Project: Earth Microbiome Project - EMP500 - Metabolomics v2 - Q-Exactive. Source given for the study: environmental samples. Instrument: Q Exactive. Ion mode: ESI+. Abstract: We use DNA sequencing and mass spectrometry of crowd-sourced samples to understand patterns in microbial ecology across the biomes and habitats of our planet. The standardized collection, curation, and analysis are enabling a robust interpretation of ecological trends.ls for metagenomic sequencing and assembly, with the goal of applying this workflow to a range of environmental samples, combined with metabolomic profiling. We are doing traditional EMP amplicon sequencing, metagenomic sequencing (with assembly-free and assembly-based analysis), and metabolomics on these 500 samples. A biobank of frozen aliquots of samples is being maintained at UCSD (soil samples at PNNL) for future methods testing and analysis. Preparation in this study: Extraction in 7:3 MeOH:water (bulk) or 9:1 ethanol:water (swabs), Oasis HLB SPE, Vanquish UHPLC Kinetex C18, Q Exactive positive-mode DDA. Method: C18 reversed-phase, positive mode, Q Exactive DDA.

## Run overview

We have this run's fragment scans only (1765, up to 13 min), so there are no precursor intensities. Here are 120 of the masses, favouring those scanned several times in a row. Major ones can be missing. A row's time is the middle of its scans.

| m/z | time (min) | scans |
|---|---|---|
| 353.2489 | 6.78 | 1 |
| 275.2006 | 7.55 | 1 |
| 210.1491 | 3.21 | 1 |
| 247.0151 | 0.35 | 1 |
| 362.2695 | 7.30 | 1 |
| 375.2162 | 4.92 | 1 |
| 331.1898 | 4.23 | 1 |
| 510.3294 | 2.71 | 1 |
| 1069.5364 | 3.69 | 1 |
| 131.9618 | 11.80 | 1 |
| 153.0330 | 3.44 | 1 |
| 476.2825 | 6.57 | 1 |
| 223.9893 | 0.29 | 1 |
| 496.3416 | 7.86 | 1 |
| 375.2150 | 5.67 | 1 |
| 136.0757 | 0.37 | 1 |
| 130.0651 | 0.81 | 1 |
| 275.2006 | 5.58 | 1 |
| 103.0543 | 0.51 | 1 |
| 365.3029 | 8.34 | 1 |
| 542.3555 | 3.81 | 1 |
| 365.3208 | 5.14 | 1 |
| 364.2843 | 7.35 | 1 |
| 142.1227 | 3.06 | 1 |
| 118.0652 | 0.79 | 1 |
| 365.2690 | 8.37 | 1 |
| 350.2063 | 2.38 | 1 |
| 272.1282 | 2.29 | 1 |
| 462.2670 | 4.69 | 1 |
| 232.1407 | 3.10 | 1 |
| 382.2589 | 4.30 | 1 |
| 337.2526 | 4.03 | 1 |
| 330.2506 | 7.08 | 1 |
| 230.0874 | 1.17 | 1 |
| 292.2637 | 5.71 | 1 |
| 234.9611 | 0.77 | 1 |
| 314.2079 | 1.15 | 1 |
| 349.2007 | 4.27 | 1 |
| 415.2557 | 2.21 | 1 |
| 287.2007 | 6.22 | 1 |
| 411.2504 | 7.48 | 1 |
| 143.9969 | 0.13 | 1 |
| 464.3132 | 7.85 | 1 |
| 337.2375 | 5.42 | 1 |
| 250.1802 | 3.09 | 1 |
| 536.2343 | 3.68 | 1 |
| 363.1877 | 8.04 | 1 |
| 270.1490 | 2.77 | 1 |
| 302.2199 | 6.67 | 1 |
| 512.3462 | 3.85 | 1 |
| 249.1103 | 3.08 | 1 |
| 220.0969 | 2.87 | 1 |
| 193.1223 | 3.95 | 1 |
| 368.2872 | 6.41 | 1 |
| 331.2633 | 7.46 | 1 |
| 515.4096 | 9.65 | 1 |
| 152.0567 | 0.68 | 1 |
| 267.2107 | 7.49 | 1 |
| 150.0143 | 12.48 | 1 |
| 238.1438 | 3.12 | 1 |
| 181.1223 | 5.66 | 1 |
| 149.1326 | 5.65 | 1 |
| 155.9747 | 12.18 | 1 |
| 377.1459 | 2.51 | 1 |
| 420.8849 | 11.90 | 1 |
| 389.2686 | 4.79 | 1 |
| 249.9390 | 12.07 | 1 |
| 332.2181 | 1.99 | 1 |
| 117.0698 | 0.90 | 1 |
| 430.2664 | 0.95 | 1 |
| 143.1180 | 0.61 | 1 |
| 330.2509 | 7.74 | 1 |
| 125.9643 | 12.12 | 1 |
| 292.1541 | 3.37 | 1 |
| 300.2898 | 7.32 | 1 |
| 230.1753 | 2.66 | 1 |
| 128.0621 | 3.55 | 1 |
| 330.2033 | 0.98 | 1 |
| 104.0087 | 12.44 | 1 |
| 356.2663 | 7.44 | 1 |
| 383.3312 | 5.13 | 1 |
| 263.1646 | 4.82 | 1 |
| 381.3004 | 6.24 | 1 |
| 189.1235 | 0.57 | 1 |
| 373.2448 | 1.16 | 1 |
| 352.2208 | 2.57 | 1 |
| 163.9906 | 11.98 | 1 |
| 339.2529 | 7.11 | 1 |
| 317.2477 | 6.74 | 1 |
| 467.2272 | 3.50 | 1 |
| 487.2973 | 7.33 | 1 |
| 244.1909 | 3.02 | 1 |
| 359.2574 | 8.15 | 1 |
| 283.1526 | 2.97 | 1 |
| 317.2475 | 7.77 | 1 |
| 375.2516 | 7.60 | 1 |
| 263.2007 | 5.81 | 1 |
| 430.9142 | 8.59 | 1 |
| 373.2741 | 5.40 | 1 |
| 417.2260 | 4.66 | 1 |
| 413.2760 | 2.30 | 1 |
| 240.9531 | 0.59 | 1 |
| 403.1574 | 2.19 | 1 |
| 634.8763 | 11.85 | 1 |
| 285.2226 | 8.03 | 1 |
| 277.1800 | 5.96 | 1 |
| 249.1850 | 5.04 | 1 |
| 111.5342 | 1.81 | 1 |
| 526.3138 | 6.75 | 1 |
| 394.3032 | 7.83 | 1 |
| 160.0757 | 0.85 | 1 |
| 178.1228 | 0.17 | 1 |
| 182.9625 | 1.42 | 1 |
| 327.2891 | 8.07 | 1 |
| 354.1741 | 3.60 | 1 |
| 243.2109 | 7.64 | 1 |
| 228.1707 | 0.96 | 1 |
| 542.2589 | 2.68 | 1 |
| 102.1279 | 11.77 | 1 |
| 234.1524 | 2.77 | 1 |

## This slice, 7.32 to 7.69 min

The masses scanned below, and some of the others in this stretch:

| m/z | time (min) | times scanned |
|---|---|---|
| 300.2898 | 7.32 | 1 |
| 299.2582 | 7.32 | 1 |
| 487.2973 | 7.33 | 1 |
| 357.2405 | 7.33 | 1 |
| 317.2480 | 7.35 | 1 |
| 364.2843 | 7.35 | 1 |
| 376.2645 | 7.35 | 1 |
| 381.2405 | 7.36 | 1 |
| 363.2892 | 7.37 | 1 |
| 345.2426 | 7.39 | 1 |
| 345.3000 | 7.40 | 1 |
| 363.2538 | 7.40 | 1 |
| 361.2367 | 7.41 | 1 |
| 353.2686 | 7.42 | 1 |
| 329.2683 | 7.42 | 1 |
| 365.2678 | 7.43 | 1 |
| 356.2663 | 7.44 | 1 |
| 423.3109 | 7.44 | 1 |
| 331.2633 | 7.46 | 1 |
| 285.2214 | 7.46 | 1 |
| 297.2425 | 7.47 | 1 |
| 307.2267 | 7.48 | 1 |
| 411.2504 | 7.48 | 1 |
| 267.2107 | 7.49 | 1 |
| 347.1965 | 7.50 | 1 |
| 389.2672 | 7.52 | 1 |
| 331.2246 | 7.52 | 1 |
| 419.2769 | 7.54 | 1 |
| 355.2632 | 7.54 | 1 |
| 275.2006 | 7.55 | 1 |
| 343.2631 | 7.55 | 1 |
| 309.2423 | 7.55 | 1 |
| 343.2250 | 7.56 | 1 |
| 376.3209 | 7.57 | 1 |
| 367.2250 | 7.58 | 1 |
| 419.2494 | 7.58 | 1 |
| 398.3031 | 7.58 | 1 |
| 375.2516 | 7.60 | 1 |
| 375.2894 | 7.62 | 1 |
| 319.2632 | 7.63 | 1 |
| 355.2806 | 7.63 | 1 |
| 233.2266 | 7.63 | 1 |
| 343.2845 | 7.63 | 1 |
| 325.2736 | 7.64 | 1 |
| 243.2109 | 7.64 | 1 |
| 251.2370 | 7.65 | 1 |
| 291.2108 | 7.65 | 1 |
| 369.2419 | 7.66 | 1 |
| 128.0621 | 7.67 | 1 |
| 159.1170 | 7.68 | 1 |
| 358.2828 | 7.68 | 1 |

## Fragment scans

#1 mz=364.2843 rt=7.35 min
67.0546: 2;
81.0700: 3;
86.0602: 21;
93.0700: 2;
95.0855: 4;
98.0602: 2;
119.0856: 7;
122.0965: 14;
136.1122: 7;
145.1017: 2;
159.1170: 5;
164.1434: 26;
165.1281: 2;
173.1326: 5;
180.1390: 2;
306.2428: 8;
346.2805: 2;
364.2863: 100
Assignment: Tentative composition C22H38NO3+. Estimated probability 0.80.
Peak assignments:
- 67.0546 C5H7+
- 81.0700 C6H9+
- 86.0602 C4H8NO+
- 93.0700 C7H9+
- 95.0855 C7H11+
- 98.0602 C5H8NO+
- 119.0856 C9H11+
- 122.0965 C8H12N+
- 136.1122 C9H14N+
- 145.1017 C11H13+
- 159.1170 C12H15+
- 164.1434 C11H18N+
- 165.1281 C11H17O+
- 173.1326 C13H17+
- 180.1390 C11H18NO+
- 306.2428 C19H32NO2+
- 364.2863 C22H38NO3+ (precursor)

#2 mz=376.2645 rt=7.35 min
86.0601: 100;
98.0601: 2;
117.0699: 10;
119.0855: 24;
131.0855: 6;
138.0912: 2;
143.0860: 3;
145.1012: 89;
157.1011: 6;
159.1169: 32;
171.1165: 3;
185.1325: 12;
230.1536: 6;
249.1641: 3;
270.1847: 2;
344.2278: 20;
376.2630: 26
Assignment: Tentative composition C26H34NO+. Estimated probability 0.58.
Peak assignments:
- 86.0601 C4H8NO+
- 117.0699 C9H9+
- 119.0855 C9H11+
- 145.1012 C11H13+
- 157.1011 C12H13+
- 159.1169 C12H15+
- 185.1325 C14H17+
- 230.1536 C15H20NO+
- 376.2630 C26H34NO+ (precursor)

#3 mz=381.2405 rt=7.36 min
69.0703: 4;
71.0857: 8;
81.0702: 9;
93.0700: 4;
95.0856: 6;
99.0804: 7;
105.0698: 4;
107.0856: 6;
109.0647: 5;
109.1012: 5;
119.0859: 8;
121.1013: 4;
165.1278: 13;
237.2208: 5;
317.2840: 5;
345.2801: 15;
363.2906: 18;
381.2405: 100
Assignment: Tentative composition C23H34NaO3+. Another ion of the same compound would help confirm this. Estimated probability 0.64.
Peak assignments:
- 69.0703 C5H9+
- 71.0857 C5H11+
- 81.0702 C6H9+
- 93.0700 C7H9+
- 95.0856 C7H11+
- 99.0804 C6H11O+
- 105.0698 C8H9+
- 107.0856 C8H11+
- 109.0647 C7H9O+
- 109.1012 C8H13+
- 119.0859 C9H11+
- 121.1013 C9H13+
- 165.1278 C11H17O+
- 237.2208 C16H29O+
- 381.2405 C23H34NaO3+ (precursor)

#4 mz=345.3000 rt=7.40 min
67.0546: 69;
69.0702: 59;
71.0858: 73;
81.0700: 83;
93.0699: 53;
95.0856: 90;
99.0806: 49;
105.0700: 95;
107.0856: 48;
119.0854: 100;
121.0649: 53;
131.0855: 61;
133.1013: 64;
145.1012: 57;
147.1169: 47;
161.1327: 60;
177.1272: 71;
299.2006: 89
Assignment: Tentative composition C20H41O4+. Estimated probability 0.54.
Peak assignments:
- 67.0546 C5H7+
- 69.0702 C5H9+
- 71.0858 C5H11+
- 81.0700 C6H9+
- 93.0699 C7H9+
- 95.0856 C7H11+
- 99.0806 C6H11O+
- 105.0700 C8H9+
- 107.0856 C8H11+
- 119.0854 C9H11+
- 121.0649 C8H9O+
- 145.1012 C11H13+
- 147.1169 C11H15+
- 161.1327 C12H17+
- 177.1272 C12H17O+

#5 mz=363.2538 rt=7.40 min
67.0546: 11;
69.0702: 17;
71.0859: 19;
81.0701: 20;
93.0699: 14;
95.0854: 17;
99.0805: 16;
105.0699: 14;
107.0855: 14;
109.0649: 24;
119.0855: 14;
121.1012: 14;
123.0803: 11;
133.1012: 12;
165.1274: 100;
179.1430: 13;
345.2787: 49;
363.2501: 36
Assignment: Tentative composition C22H35O4+. Estimated probability 0.59.
Peak assignments:
- 67.0546 C5H7+
- 69.0702 C5H9+
- 71.0859 C5H11+
- 81.0701 C6H9+
- 93.0699 C7H9+
- 95.0854 C7H11+
- 99.0805 C6H11O+
- 105.0699 C8H9+
- 107.0855 C8H11+
- 109.0649 C7H9O+
- 119.0855 C9H11+
- 121.1012 C9H13+
- 123.0803 C8H11O+
- 165.1274 C11H17O+
- 179.1430 C12H19O+
- 363.2501 C22H35O4+ (precursor)

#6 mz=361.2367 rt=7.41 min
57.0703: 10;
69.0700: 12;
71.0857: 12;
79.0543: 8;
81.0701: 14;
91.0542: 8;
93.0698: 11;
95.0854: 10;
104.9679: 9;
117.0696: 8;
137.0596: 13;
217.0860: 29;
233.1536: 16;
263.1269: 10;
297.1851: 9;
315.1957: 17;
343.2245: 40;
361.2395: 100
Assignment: Tentative composition C22H33O4+. Another ion of the same compound would help confirm this. Estimated probability 0.89.
Peak assignments:
- 57.0703 C4H9+
- 69.0700 C5H9+
- 71.0857 C5H11+
- 79.0543 C6H7+
- 81.0701 C6H9+
- 91.0542 C7H7+
- 93.0698 C7H9+
- 95.0854 C7H11+
- 117.0696 C9H9+
- 137.0596 C8H9O2+
- 217.0860 C13H13O3+
- 233.1536 C15H21O2+
- 263.1269 C15H19O4+
- 297.1851 C20H25O2+
- 315.1957 C20H27O3+
- 361.2395 C22H33O4+ (precursor)

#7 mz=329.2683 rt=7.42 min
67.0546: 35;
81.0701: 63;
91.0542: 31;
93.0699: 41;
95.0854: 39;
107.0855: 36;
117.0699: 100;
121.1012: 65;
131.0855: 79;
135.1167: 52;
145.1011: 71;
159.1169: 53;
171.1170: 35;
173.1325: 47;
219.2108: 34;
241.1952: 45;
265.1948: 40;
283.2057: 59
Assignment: Tentative composition C19H37O4+. This scan alone may not settle the call. Estimated probability 0.51.
Peak assignments:
- 67.0546 C5H7+
- 81.0701 C6H9+
- 91.0542 C7H7+
- 93.0699 C7H9+
- 95.0854 C7H11+
- 107.0855 C8H11+
- 117.0699 C9H9+
- 121.1012 C9H13+
- 135.1167 C10H15+
- 145.1011 C11H13+
- 159.1169 C12H15+
- 171.1170 C13H15+
- 173.1325 C13H17+
- 219.2108 C16H27+
- 241.1952 C18H25+

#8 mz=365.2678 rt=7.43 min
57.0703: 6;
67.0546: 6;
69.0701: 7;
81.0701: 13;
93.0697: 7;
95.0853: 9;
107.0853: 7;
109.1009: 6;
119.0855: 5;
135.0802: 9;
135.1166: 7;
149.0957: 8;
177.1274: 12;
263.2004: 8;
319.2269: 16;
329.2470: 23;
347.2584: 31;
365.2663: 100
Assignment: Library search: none. No confident formula. Precursor loses 2 H2O to 329.2470, C2H6O to 319.2269. By mass alone: 149.0957 C10H13O+, 135.1166 C10H15+, 135.0802 C9H11O+, 119.0855 C9H11+, 109.1009 C8H13+, 107.0853 C8H11+, 95.0853 C7H11+, 93.0697 C7H9+, 81.0701 C6H9+, 69.0701 C5H9+, 67.0546 C5H7+, 57.0703 C4H9+.

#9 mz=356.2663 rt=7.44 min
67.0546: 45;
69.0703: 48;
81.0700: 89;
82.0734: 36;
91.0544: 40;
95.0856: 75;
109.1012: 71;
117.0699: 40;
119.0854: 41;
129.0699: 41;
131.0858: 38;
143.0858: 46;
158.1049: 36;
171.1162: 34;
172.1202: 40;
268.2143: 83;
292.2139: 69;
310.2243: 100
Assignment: The ion is C24H35O2+. The selected precursor is its M+1 isotope peak. Estimated probability 0.98.

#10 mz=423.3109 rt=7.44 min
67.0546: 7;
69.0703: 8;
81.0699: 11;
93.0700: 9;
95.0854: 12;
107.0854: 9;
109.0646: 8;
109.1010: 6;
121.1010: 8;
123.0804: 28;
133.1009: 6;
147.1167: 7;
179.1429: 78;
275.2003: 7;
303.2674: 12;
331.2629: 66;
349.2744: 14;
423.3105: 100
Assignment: The ion is C25H43O5+. Estimated probability 0.97.
Peak assignments:
- 67.0546 C5H7+
- 69.0703 C5H9+
- 81.0699 C6H9+
- 93.0700 C7H9+
- 95.0854 C7H11+
- 107.0854 C8H11+
- 109.0646 C7H9O+
- 109.1010 C8H13+
- 121.1010 C9H13+
- 123.0804 C8H11O+
- 147.1167 C11H15+
- 179.1429 C12H19O+
- 275.2003 C18H27O2+
- 303.2674 C21H35O+
- 331.2629 C22H35O2+
- 349.2744 C22H37O3+
- 423.3105 C25H43O5+ (precursor)

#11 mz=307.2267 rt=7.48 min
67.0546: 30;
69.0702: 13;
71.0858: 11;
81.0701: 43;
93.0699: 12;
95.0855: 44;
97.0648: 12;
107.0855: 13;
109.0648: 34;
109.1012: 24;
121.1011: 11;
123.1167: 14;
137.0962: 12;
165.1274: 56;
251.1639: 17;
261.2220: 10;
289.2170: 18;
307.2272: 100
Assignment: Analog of FA 18:3; mass difference +27.9949, +CO. Ion C19H31O3+, neutral C19H30O3. The formula is firmer than the structure.
Peak assignments:
- 67.0546 C5H7+
- 69.0702 C5H9+
- 81.0701 C6H9+
- 93.0699 C7H9+
- 95.0855 C7H11+
- 97.0648 C6H9O+
- 107.0855 C8H11+
- 109.0648 C7H9O+
- 109.1012 C8H13+
- 121.1011 C9H13+
- 123.1167 C9H15+
- 137.0962 C9H13O+
- 165.1274 C11H17O+
- 251.1639 C15H23O3+
- 261.2220 C18H29O+
- 289.2170 C19H29O2+
- 307.2272 C19H31O3+ (precursor)

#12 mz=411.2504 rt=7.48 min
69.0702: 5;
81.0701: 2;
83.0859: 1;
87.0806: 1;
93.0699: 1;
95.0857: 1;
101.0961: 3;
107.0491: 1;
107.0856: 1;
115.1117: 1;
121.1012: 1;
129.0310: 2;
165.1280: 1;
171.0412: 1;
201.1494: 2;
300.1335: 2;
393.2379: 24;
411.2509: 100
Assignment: Tentative composition C24H36NaO4+.

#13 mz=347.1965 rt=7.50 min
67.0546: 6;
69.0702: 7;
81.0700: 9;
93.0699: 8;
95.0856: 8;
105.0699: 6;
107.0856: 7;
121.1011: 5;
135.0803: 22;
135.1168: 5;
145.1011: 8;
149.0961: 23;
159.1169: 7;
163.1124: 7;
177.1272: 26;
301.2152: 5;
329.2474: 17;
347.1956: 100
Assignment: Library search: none. No confident formula. By mass alone: 159.1169 C12H15+, 149.0961 C10H13O+, 145.1011 C11H13+, 135.1168 C10H15+, 135.0803 C9H11O+, 121.1011 C9H13+, 107.0856 C8H11+, 105.0699 C8H9+, 95.0856 C7H11+, 93.0699 C7H9+, 81.0700 C6H9+, 69.0702 C5H9+, 67.0546 C5H7+.

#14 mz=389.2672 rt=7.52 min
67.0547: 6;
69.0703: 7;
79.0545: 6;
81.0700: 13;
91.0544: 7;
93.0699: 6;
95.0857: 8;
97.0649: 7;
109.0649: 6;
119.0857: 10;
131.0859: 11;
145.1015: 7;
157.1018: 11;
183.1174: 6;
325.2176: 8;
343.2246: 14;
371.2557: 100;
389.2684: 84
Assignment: Tentative composition C24H37O4+. This scan alone may not settle the call.

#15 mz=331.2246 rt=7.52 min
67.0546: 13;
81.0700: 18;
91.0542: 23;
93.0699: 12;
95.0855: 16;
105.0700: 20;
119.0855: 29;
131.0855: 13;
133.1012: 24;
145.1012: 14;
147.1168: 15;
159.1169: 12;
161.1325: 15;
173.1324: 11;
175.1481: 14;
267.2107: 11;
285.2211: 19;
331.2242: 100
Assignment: Tentative composition C19H32NaO3+. Estimated probability 0.69.
Peak assignments:
- 67.0546 C5H7+
- 81.0700 C6H9+
- 91.0542 C7H7+
- 93.0699 C7H9+
- 95.0855 C7H11+
- 105.0700 C8H9+
- 119.0855 C9H11+
- 145.1012 C11H13+
- 147.1168 C11H15+
- 159.1169 C12H15+
- 161.1325 C12H17+
- 173.1324 C13H17+
- 175.1481 C13H19+
- 331.2242 C19H32NaO3+ (precursor)

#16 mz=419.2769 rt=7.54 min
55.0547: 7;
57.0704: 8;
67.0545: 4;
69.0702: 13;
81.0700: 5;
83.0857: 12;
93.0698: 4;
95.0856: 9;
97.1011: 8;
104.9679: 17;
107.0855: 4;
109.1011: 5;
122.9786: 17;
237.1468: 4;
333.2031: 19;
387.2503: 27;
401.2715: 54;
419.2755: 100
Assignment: Tentative composition C23H40NaO5+. Estimated probability 0.70.
Structure candidates for C23H40O5 [M+Na]+, most likely first:
- CCCCCCCCC(C)C(O)=CC(C)CCC=C(C(=O)OC)C(O)C(C)=O (0.09)
- Radiclonic acid, CCC(C)CC(C)CC(CO)CC(C)C=C(C)C=C(CC(C)C(=O)O)C(=O)O (0.07)
- none of these (0.84)
Peak assignments:
- 55.0547 C4H7+
- 57.0704 C4H9+
- 67.0545 C5H7+
- 69.0702 C5H9+
- 81.0700 C6H9+
- 83.0857 C6H11+
- 93.0698 C7H9+
- 95.0856 C7H11+
- 97.1011 C7H13+
- 107.0855 C8H11+
- 109.1011 C8H13+
- 237.1468 C12H22NaO3+
- 333.2031 C18H30NaO4+
- 387.2503 C22H36NaO4+
- 419.2755 C23H40NaO5+ (precursor)

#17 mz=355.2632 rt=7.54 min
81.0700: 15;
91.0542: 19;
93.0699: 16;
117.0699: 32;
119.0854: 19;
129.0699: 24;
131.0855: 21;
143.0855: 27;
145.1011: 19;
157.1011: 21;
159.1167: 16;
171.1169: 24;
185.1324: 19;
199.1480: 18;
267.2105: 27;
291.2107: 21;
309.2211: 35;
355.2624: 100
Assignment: Likely formula C24H36O3 ([M+H-H2O]+, ion C24H35O2+). Estimated probability 0.92. Likely class: Fatty Acyls.
Peak assignments:
- 81.0700 C6H9+
- 91.0542 C7H7+
- 93.0699 C7H9+
- 117.0699 C9H9+
- 119.0854 C9H11+
- 129.0699 C10H9+
- 143.0855 C11H11+
- 145.1011 C11H13+
- 157.1011 C12H13+
- 159.1167 C12H15+
- 171.1169 C13H15+
- 185.1324 C14H17+
- 199.1480 C15H19+
- 267.2105 C20H27+
- 291.2107 C22H27+
- 309.2211 C22H29O+
- 355.2624 C24H35O2+ (precursor)

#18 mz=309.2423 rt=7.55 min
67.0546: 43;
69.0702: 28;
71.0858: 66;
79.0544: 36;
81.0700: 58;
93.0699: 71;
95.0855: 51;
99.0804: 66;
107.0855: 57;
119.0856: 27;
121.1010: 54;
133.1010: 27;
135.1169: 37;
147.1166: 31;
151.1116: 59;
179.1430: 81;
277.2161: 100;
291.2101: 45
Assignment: A weak lead: FA 18:3;O methyl ester, C19H32O3, [M+H]+. Estimated probability 0.63.
Peak assignments:
- 67.0546 C5H7+
- 69.0702 C5H9+
- 71.0858 C5H11+
- 79.0544 C6H7+
- 81.0700 C6H9+
- 93.0699 C7H9+
- 95.0855 C7H11+
- 99.0804 C6H11O+
- 107.0855 C8H11+
- 119.0856 C9H11+
- 121.1010 C9H13+
- 135.1169 C10H15+
- 147.1166 C11H15+
- 151.1116 C10H15O+
- 179.1430 C12H19O+
- 277.2161 C18H29O2+

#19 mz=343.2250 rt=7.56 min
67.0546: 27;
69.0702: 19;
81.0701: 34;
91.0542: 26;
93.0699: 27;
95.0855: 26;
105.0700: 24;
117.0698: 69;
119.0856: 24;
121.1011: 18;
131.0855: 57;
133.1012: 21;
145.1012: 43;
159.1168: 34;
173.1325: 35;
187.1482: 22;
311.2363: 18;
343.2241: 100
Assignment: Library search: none. Formula candidates: C20H32NaO3+ 0.16. By mass alone: 173.1325 C13H17+, 159.1168 C12H15+, 145.1012 C11H13+, 121.1011 C9H13+, 119.0856 C9H11+, 117.0698 C9H9+, 105.0700 C8H9+, 95.0855 C7H11+, 93.0699 C7H9+, 91.0542 C7H7+, 81.0701 C6H9+, 69.0702 C5H9+, 67.0546 C5H7+. Possible markers: 91.0542 (benzyl or tropylium).

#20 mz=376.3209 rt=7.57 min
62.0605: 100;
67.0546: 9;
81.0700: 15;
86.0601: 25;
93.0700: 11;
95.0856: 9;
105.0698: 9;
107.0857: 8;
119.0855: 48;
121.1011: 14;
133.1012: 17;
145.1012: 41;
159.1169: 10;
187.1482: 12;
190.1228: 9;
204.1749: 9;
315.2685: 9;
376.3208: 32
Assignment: [M+H]+ of NAE 22:4, C24H41NO2 (rule-based lipid annotation).
Peak assignments:
- 62.0605 C2H8NO+
- 67.0546 C5H7+
- 81.0700 C6H9+
- 86.0601 C4H8NO+
- 93.0700 C7H9+
- 95.0856 C7H11+
- 105.0698 C8H9+
- 107.0857 C8H11+
- 119.0855 C9H11+
- 121.1011 C9H13+
- 145.1012 C11H13+
- 159.1169 C12H15+
- 187.1482 C14H19+
- 190.1228 C12H16NO+
- 204.1749 C14H22N+
- 315.2685 C22H35O+
- 376.3208 C24H42NO2+ (precursor)

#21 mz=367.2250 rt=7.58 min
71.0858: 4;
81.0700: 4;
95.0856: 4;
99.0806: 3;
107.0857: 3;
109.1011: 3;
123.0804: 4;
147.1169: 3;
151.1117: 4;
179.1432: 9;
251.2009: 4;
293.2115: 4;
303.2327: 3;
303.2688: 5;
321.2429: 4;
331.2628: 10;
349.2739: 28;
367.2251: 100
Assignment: Tentative composition C22H32NaO3+. Another ion of the same compound would help confirm this. Estimated probability 0.87.
Peak assignments:
- 71.0858 C5H11+
- 81.0700 C6H9+
- 95.0856 C7H11+
- 99.0806 C6H11O+
- 107.0857 C8H11+
- 109.1011 C8H13+
- 123.0804 C8H11O+
- 147.1169 C11H15+
- 151.1117 C10H15O+
- 179.1432 C12H19O+
- 251.2009 C16H27O2+
- 293.2115 C18H29O3+
- 303.2327 C20H31O2+
- 367.2251 C22H32NaO3+ (precursor)

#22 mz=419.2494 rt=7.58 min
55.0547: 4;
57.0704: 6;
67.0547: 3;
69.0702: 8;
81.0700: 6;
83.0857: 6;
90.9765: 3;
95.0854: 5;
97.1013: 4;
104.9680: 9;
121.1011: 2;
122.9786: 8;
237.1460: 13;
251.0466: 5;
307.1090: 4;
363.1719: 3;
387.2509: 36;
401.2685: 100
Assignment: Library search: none. No confident formula. By mass alone: 83.0857 C6H11+, 81.0700 C6H9+, 69.0702 C5H9+, 57.0704 C4H9+.

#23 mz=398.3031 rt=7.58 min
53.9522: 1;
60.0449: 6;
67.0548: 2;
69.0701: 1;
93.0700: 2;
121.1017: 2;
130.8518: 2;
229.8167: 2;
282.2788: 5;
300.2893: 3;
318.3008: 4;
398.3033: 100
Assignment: Elutes with scan 20, and together they fit one molecule, C24H41NO2, as [M+H]+ there and [M+Na]+ here. A weak lead: NAE 22:4, C24H41NO2, [M+Na]+. Another ion of the same compound would help confirm this. Estimated probability 0.53.
Peak assignments:
- 60.0449 C2H6NO+
- 67.0548 C5H7+
- 69.0701 C5H9+
- 93.0700 C7H9+
- 121.1017 C9H13+
- 282.2788 C18H36NO+
- 300.2893 C18H38NO2+
- 398.3033 C24H41NNaO2+ (precursor)

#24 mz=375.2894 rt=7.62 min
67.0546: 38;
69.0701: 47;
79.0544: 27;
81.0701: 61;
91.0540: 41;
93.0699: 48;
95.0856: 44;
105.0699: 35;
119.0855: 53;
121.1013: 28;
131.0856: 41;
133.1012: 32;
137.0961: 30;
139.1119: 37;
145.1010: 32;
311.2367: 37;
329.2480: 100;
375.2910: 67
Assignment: The ion is C24H39O3+. Estimated probability 0.93.
Peak assignments:
- 67.0546 C5H7+
- 69.0701 C5H9+
- 79.0544 C6H7+
- 81.0701 C6H9+
- 91.0540 C7H7+
- 93.0699 C7H9+
- 95.0856 C7H11+
- 105.0699 C8H9+
- 119.0855 C9H11+
- 121.1013 C9H13+
- 137.0961 C9H13O+
- 139.1119 C9H15O+
- 145.1010 C11H13+
- 311.2367 C22H31O+
- 329.2480 C22H33O2+
- 375.2910 C24H39O3+ (precursor)

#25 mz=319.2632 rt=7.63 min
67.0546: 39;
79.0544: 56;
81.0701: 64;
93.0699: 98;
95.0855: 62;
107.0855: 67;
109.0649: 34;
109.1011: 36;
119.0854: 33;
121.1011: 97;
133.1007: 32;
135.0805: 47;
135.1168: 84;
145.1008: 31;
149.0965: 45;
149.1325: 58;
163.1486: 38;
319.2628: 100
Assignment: The ion is C21H35O2+. Estimated probability 1.00.
Peak assignments:
- 67.0546 C5H7+
- 79.0544 C6H7+
- 81.0701 C6H9+
- 93.0699 C7H9+
- 95.0855 C7H11+
- 107.0855 C8H11+
- 109.0649 C7H9O+
- 109.1011 C8H13+
- 119.0854 C9H11+
- 121.1011 C9H13+
- 135.0805 C9H11O+
- 135.1168 C10H15+
- 145.1008 C11H13+
- 149.0965 C10H13O+
- 149.1325 C11H17+
- 163.1486 C12H19+
- 319.2628 C21H35O2+ (precursor)

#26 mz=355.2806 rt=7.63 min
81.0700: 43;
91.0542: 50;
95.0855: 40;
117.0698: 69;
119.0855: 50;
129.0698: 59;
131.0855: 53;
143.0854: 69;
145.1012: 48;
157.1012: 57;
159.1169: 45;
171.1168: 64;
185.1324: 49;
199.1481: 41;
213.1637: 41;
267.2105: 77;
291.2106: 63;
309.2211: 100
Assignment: Tentative composition C19H40NaO4+. Another ion of the same compound would help confirm this.

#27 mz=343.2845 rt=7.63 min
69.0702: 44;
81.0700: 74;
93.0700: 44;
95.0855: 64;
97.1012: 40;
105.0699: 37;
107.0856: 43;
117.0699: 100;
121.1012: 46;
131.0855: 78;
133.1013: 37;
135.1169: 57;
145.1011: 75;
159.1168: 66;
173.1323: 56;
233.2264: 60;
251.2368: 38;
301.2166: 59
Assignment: Likely formula C20H38O4 ([M+H]+, ion C20H39O4+). Estimated probability 0.82.
Peak assignments:
- 69.0702 C5H9+
- 81.0700 C6H9+
- 93.0700 C7H9+
- 95.0855 C7H11+
- 97.1012 C7H13+
- 105.0699 C8H9+
- 107.0856 C8H11+
- 117.0699 C9H9+
- 121.1012 C9H13+
- 135.1169 C10H15+
- 145.1011 C11H13+
- 159.1168 C12H15+
- 173.1323 C13H17+
- 233.2264 C17H29+
- 251.2368 C17H31O+

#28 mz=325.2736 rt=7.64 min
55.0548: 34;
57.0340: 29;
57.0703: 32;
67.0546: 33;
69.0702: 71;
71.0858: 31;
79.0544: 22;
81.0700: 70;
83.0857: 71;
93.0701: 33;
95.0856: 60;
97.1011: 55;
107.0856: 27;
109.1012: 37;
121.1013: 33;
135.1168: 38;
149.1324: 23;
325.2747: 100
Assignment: Comes out with scan 27, and together they fit one molecule, C20H38O4, as [M+H]+ there and [M+H-H2O]+ here. That would make the ion C20H37O3+.
Peak assignments:
- 55.0548 C4H7+
- 57.0340 C3H5O+
- 57.0703 C4H9+
- 67.0546 C5H7+
- 69.0702 C5H9+
- 71.0858 C5H11+
- 79.0544 C6H7+
- 81.0700 C6H9+
- 83.0857 C6H11+
- 93.0701 C7H9+
- 95.0856 C7H11+
- 97.1011 C7H13+
- 107.0856 C8H11+
- 109.1012 C8H13+
- 121.1013 C9H13+
- 135.1168 C10H15+
- 149.1324 C11H17+
- 325.2747 C20H37O3+ (precursor)

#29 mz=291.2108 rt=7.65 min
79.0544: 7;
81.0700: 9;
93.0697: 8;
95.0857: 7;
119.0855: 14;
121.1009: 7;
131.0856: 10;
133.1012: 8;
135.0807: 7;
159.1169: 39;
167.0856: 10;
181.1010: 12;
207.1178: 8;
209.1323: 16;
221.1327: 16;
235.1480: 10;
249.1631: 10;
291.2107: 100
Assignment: Tentative composition C22H27+. Estimated probability 0.78.
Peak assignments:
- 79.0544 C6H7+
- 81.0700 C6H9+
- 93.0697 C7H9+
- 95.0857 C7H11+
- 119.0855 C9H11+
- 121.1009 C9H13+
- 159.1169 C12H15+
- 167.0856 C13H11+
- 181.1010 C14H13+
- 207.1178 C16H15+
- 209.1323 C16H17+
- 221.1327 C17H17+
- 235.1480 C18H19+
- 249.1631 C19H21+
- 291.2107 C22H27+ (precursor)

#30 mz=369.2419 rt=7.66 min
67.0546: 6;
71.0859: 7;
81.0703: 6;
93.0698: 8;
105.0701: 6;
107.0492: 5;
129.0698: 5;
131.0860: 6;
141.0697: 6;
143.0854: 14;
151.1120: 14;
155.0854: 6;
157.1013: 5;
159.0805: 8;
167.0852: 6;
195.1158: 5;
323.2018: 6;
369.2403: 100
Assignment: Tentative composition C24H33O3+. Estimated probability 0.84.
Peak assignments:
- 67.0546 C5H7+
- 71.0859 C5H11+
- 81.0703 C6H9+
- 93.0698 C7H9+
- 105.0701 C8H9+
- 107.0492 C7H7O+
- 129.0698 C10H9+
- 141.0697 C11H9+
- 143.0854 C11H11+
- 151.1120 C10H15O+
- 155.0854 C12H11+
- 157.1013 C12H13+
- 159.0805 C11H11O+
- 167.0852 C13H11+
- 369.2403 C24H33O3+ (precursor)

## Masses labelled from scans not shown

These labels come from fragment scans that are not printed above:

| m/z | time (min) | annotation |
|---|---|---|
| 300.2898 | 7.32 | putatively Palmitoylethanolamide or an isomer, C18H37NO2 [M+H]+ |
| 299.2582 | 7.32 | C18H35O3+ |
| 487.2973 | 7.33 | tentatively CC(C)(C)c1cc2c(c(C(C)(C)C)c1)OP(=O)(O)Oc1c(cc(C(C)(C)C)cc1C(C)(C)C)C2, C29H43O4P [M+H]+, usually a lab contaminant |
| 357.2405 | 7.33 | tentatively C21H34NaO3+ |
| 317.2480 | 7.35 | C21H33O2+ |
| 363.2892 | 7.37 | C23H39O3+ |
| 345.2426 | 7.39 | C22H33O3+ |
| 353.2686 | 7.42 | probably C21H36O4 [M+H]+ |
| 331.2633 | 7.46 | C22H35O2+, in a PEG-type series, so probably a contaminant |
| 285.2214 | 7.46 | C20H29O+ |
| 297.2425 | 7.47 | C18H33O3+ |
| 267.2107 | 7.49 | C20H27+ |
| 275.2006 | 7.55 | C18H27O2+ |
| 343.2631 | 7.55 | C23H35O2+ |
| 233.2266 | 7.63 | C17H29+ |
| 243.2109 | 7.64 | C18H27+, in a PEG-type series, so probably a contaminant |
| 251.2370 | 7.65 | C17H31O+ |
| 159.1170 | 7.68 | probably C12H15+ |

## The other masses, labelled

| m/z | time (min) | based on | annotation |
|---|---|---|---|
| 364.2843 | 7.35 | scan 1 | tentatively C22H38NO3+ |
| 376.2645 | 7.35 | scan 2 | tentatively C26H34NO+ |
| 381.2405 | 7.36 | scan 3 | tentatively C23H34NaO3+ |
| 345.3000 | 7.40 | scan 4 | tentatively C20H41O4+ |
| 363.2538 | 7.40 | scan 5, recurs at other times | tentatively C22H35O4+ (perhaps background, or a peak's tail) |
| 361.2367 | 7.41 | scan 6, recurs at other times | tentatively C22H33O4+ (perhaps background, or a peak's tail) |
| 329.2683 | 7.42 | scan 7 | tentatively C19H37O4+ |
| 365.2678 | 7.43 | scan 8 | no label |
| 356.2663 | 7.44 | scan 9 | perhaps an isotope peak of C24H35O2+ |
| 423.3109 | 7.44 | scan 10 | C25H43O5+ |
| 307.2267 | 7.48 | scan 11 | C19H31O3+ |
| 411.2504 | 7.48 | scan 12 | tentatively C24H36NaO4+ |
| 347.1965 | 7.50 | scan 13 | no label |
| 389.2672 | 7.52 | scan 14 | tentatively C24H37O4+ |
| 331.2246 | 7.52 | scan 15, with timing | probably [M+Na]+ of the molecule that gives 309.2423 (tentatively FA 18:3;O methyl ester) |
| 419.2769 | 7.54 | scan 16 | tentatively C23H40NaO5+ |
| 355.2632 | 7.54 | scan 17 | probably C24H36O3 [M+H-H2O]+ |
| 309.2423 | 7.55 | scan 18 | tentatively FA 18:3;O methyl ester, C19H32O3 [M+H]+ |
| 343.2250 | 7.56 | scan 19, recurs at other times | no label (perhaps background, or a peak's tail) |
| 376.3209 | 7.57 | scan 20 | NAE 22:4, C24H41NO2 [M+H]+ |
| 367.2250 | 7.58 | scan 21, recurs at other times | tentatively C22H32NaO3+ (perhaps background, or a peak's tail) |
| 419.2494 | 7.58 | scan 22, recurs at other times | no label (perhaps background, or a peak's tail) |
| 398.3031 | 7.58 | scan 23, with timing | probably [M+Na]+ of the molecule that gives 376.3209 (NAE 22:4) |
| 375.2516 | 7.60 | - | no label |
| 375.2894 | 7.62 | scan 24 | C24H39O3+, in a PEG-type series, so probably a contaminant |
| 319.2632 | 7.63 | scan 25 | C21H35O2+ |
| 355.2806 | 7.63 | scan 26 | tentatively C19H40NaO4+ |
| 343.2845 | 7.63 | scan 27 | probably C20H38O4 [M+H]+ |
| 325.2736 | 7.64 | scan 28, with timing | probably [M+H-H2O]+ of the molecule that gives 343.2845 (C20H38O4) |
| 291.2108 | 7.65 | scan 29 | tentatively C22H27+ |
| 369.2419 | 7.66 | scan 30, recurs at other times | tentatively C24H33O3+ (perhaps background, or a peak's tail) |
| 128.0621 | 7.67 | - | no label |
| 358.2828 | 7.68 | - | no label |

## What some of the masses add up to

- At 7.55 min, 2 masses probably come from one molecule, tentatively FA 18:3;O methyl ester (C19H32O3): 309.2423 [M+H]+ and 331.2246 [M+Na]+.
- At 7.57 min, 2 masses probably come from one molecule, NAE 22:4 (C24H41NO2): 376.3209 [M+H]+ and 398.3031 [M+Na]+.
- At 7.63 min, 2 masses probably come from one molecule, C20H38O4: 343.2845 [M+H]+ and 325.2736 [M+H-H2O]+.